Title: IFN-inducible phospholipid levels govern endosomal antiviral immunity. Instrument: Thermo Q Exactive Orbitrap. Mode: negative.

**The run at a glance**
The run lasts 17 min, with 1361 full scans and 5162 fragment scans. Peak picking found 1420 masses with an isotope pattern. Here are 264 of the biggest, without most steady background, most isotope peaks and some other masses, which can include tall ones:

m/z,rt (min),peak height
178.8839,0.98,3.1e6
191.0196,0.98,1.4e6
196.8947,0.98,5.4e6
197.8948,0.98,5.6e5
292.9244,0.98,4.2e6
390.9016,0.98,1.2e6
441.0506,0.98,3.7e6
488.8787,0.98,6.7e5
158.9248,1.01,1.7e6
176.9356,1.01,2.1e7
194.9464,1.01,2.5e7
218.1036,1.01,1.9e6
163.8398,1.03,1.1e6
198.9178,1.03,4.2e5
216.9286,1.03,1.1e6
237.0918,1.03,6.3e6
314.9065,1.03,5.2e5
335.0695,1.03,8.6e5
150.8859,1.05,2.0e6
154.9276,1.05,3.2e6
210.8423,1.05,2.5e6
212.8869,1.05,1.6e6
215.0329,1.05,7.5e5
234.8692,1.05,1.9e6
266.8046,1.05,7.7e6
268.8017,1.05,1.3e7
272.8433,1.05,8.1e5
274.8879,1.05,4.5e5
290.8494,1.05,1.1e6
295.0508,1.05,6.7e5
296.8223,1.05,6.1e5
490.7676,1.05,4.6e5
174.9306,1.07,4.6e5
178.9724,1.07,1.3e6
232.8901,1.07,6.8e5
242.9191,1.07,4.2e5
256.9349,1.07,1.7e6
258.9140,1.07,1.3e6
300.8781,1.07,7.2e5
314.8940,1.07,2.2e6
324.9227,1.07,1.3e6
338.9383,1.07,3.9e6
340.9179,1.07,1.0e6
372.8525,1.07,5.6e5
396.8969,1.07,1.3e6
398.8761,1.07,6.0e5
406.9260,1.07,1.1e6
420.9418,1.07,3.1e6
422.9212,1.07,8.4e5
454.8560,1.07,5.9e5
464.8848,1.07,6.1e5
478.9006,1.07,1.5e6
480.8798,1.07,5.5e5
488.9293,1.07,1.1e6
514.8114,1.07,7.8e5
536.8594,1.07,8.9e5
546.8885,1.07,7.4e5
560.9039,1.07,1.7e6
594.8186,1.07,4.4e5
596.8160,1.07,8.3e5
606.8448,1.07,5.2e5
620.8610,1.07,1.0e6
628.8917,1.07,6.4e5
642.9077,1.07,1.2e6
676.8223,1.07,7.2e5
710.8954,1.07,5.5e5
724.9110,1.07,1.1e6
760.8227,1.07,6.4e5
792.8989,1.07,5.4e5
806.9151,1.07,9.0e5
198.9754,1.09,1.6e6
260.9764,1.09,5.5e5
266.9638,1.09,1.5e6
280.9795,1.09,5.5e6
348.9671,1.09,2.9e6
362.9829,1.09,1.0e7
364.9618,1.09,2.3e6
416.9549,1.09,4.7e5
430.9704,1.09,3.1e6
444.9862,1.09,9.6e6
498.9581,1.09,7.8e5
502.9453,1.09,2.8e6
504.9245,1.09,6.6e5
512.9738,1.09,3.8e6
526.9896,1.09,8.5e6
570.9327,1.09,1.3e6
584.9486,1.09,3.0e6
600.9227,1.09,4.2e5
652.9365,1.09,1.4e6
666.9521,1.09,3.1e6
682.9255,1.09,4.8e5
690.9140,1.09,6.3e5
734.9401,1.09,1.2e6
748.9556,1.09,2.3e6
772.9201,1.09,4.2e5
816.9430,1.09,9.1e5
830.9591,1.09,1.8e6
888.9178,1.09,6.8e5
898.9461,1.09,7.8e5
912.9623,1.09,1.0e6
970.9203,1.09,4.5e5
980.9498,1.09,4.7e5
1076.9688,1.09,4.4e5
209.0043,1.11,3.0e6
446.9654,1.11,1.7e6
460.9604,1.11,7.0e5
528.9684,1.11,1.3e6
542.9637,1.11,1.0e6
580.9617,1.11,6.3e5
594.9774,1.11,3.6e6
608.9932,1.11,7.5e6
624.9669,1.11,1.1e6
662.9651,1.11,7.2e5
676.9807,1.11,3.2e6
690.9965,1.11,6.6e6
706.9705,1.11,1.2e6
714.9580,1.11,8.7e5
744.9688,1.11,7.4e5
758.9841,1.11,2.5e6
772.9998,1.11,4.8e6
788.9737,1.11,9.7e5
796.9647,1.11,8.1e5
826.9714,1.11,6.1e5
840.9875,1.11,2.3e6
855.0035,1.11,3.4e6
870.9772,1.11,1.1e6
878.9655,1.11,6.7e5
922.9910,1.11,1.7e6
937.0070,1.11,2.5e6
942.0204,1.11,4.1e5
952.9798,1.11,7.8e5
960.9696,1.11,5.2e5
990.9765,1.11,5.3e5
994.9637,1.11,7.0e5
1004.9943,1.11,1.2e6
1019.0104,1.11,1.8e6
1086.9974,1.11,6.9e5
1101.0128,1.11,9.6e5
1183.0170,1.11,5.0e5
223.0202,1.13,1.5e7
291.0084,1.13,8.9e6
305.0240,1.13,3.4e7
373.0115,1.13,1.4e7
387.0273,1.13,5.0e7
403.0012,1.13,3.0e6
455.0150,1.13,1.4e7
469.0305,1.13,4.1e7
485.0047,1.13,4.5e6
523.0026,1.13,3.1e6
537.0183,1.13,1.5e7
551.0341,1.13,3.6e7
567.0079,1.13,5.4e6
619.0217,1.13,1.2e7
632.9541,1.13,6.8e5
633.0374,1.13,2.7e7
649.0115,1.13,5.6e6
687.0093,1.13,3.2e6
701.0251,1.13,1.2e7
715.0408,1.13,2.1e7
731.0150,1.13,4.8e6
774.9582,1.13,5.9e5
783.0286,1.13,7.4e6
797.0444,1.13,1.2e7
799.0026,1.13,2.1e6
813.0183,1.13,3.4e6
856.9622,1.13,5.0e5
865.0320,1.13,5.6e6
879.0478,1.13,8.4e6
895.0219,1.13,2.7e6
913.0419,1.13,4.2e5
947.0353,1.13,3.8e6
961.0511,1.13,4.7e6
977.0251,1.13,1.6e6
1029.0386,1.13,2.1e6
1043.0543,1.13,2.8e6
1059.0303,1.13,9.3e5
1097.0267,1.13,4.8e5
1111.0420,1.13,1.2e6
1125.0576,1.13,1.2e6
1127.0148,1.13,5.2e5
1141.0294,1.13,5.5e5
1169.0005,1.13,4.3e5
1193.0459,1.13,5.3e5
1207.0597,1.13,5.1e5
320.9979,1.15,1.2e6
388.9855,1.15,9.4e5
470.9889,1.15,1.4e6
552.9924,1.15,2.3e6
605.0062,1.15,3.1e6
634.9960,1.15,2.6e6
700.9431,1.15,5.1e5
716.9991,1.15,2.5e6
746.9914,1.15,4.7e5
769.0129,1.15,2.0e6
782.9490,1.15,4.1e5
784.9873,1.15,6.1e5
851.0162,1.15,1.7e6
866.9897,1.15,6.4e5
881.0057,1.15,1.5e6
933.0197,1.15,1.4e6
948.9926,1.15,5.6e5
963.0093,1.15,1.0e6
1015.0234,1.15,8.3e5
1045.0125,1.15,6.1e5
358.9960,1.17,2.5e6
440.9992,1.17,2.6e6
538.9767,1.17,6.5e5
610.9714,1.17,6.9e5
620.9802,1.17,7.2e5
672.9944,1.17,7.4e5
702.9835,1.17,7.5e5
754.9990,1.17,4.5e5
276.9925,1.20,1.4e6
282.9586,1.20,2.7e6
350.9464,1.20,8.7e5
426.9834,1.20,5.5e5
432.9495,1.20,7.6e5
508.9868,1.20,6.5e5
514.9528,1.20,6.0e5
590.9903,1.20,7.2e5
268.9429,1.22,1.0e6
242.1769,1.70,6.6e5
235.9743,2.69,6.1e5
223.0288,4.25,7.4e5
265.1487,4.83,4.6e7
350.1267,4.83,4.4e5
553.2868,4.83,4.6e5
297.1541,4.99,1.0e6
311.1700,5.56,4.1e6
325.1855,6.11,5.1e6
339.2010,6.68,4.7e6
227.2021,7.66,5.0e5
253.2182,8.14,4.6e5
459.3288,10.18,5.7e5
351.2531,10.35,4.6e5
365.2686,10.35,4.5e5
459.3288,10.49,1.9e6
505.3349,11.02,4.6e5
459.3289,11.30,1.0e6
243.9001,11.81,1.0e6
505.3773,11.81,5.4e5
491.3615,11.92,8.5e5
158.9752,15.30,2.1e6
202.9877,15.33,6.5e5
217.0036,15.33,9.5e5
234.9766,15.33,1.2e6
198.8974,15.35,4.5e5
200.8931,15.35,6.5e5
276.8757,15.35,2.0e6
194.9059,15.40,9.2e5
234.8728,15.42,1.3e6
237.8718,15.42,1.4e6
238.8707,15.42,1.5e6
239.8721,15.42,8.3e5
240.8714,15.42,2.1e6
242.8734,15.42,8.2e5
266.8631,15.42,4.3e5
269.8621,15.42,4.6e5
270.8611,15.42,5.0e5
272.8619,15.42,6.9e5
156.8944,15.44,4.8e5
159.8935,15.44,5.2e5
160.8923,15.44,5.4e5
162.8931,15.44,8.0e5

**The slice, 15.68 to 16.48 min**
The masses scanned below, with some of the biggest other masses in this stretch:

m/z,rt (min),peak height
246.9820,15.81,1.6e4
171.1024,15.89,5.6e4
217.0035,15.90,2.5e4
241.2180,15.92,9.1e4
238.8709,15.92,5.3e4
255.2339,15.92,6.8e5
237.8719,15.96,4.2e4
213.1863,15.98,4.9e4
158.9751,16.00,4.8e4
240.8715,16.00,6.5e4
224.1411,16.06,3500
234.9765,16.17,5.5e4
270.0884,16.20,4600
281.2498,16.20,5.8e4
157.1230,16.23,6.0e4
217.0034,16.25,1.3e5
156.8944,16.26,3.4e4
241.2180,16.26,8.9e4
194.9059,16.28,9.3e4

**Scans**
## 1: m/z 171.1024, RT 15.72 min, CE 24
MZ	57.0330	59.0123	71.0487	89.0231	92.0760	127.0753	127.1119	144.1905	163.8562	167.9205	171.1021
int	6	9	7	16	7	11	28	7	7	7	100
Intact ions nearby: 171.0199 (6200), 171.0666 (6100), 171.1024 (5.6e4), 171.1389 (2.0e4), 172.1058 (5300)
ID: Neutral losses: CO2 to 127.1119. Ion formula probably C9H15O3-. This scan alone may not settle the call. Confidence 0.79.

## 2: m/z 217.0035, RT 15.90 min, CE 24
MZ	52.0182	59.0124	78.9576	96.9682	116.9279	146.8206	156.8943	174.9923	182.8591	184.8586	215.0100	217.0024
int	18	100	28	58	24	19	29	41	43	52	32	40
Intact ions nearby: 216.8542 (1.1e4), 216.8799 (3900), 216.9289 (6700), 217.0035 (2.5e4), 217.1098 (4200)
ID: Likely inorganic or metal-containing ion. Confidence 0.80. The spectrum may be mixed.

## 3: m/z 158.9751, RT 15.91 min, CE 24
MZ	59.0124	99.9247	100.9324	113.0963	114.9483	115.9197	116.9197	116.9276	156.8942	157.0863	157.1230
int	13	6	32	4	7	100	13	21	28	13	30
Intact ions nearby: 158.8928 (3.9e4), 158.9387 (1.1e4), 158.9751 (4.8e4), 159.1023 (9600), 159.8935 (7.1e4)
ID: Likely inorganic or metal-containing ion. Confidence 0.80. The spectrum may be mixed.

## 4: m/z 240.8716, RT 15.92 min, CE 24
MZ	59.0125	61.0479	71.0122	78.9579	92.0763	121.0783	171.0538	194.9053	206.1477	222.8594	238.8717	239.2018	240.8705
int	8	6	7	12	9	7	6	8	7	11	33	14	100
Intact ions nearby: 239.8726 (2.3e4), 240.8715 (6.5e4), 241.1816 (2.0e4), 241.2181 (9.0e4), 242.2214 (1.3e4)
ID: Likely inorganic or metal-containing ion. This scan alone may not settle the call. Confidence 0.78. The spectrum may be mixed.

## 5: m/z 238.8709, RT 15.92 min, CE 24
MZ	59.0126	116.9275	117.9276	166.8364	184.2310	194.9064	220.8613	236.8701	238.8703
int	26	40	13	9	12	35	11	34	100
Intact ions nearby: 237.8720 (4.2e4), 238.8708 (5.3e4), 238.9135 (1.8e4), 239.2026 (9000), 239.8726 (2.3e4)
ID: Likely inorganic or metal-containing ion. Confidence 0.80.

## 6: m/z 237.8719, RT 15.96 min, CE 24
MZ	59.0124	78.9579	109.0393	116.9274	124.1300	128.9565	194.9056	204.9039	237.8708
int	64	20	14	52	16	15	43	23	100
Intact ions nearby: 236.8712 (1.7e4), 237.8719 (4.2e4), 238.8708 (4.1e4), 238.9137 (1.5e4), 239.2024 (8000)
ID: Likely inorganic or metal-containing ion. Confidence 0.80.

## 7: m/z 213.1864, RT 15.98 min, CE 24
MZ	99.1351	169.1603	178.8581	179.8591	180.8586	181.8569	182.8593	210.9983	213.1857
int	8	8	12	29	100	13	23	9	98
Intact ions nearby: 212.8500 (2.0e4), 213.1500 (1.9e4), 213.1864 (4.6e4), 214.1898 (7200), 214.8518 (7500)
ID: Likely inorganic or metal-containing ion. Confidence 0.80. The spectrum may be mixed.

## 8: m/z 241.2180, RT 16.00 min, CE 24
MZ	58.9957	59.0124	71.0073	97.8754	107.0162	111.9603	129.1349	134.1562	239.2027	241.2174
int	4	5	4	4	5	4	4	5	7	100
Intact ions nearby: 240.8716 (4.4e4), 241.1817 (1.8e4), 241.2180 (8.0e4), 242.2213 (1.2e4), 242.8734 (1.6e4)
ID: Ion formula probably C15H29O2-.

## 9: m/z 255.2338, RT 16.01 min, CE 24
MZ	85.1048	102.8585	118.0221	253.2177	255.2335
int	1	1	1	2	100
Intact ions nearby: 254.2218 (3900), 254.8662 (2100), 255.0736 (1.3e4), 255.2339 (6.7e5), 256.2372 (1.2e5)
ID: C16H31O2-; most likely C16H32O2 as [M-H]-. No structure assigned.

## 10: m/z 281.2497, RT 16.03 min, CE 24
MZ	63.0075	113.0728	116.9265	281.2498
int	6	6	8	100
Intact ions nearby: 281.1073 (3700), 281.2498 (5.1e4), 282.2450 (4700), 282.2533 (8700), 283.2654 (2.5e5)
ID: Ion formula probably C18H33O2-. This scan alone may not settle the call.

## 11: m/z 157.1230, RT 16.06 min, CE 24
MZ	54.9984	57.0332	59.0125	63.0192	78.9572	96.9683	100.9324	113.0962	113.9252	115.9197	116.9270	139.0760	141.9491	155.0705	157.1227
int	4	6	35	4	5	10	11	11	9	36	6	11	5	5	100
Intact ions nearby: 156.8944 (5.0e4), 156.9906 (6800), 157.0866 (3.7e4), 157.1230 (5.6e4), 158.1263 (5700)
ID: Unknown. The spectrum may be mixed.

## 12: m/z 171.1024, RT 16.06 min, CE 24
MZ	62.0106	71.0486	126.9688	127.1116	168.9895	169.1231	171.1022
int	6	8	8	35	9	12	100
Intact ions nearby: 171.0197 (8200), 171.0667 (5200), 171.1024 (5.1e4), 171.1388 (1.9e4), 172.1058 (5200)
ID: Neutral losses: CO2 to 127.1116. Ion formula probably C9H15O3-. This scan alone may not settle the call.

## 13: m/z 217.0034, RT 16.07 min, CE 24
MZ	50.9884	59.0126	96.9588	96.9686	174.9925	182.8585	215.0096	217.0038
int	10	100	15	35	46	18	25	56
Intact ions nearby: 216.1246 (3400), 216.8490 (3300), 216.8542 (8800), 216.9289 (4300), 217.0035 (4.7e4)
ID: Likely inorganic or metal-containing ion. This scan alone may not settle the call. Confidence 0.78.

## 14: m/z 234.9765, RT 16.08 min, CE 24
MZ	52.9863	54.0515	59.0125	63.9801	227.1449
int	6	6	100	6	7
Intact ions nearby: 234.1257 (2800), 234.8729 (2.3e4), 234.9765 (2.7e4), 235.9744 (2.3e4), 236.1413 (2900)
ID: Candidate ion formulas, none certain: C6H4ClN2O6-, score 0.38; C4H9ClO7P-, score 0.11. The spectrum may be mixed.

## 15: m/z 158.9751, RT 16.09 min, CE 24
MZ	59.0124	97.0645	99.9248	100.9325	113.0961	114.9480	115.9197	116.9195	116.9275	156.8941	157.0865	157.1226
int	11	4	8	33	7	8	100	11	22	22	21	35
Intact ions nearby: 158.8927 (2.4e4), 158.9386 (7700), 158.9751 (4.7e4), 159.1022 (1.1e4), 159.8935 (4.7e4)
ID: Likely inorganic or metal-containing ion. Confidence 0.80. The spectrum may be mixed.

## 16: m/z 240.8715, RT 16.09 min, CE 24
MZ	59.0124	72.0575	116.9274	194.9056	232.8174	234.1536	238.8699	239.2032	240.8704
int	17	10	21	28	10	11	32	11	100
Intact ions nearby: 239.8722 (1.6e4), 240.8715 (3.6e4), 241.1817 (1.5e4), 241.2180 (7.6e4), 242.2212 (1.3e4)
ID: Likely inorganic or metal-containing ion. Confidence 0.80. The spectrum may be mixed.

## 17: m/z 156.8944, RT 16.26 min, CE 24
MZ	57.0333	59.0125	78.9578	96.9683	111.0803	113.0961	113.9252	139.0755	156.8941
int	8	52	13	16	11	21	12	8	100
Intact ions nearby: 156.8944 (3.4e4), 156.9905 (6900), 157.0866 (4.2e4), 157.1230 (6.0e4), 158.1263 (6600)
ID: No confident match or formula. The spectrum may be mixed.

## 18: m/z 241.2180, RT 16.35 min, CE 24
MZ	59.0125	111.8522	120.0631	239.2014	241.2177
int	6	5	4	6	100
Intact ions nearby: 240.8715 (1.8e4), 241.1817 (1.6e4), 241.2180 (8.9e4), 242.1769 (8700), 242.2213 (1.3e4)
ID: Ion formula C15H29O2-; adduct and structure open.

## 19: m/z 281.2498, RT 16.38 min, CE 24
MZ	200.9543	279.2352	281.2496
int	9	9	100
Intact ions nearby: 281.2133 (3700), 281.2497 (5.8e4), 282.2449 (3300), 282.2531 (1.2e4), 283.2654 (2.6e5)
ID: Ion formula probably C18H33O2-. This scan alone may not settle the call.

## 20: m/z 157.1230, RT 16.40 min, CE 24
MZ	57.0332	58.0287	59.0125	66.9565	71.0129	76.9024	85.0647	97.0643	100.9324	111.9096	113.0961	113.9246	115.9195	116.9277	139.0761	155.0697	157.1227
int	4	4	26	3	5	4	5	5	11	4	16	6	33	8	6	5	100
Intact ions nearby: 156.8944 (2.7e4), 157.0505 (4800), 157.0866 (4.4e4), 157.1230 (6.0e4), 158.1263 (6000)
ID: Ion formula probably C9H17O2-. This scan alone may not settle the call. The spectrum may be mixed.

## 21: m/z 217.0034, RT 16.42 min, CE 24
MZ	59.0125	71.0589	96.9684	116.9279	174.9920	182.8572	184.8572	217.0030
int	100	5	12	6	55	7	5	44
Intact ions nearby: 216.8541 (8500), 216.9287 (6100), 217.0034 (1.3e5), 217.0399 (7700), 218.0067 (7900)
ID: Neutral losses: C2H2O to 174.9920. Candidate ion formulas, none certain: C4H11O6P2-, score 0.73. If right, neutral C4H12O6P2, [M-H]-. If C4H11O6P2-: fragment formulas: 174.9920 C2H9O5P2-, 59.0125 C2H3O2-.

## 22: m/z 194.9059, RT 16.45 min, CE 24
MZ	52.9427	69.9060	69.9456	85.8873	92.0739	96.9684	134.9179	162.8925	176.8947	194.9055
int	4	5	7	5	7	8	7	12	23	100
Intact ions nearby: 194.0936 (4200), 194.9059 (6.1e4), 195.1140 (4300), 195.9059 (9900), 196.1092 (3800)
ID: Likely inorganic or metal-containing ion. Confidence 0.65.

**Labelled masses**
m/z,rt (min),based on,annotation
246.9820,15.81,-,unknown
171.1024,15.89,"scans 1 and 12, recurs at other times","tentatively C9H15O3- (perhaps background, or a peak's tail)"
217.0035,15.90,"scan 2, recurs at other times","probably an inorganic or metal-containing ion (perhaps background, or a peak's tail)"
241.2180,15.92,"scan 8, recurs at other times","tentatively C15H29O2- (perhaps background, or a peak's tail)"
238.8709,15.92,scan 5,probably an inorganic or metal-containing ion
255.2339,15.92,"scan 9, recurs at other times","probably C16H32O2 [M-H]- (perhaps background, or a peak's tail)"
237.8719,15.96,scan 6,probably an inorganic or metal-containing ion
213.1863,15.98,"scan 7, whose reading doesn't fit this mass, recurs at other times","unknown (perhaps background, or a peak's tail)"
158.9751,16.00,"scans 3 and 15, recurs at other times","probably an inorganic or metal-containing ion (perhaps background, or a peak's tail)"
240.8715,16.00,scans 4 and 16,probably an inorganic or metal-containing ion
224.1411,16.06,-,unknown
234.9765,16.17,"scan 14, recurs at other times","unknown (perhaps background, or a peak's tail)"
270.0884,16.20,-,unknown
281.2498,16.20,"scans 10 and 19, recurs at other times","tentatively C18H33O2- (perhaps background, or a peak's tail)"
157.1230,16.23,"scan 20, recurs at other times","tentatively C9H17O2- (the spectrum may be mixed) (perhaps background, or a peak's tail)"
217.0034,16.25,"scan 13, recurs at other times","probably an inorganic or metal-containing ion (perhaps background, or a peak's tail)"
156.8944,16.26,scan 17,unknown
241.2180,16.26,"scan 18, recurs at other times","probably C15H29O2- (perhaps background, or a peak's tail)"
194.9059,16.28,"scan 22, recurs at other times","probably an inorganic or metal-containing ion (perhaps background, or a peak's tail)"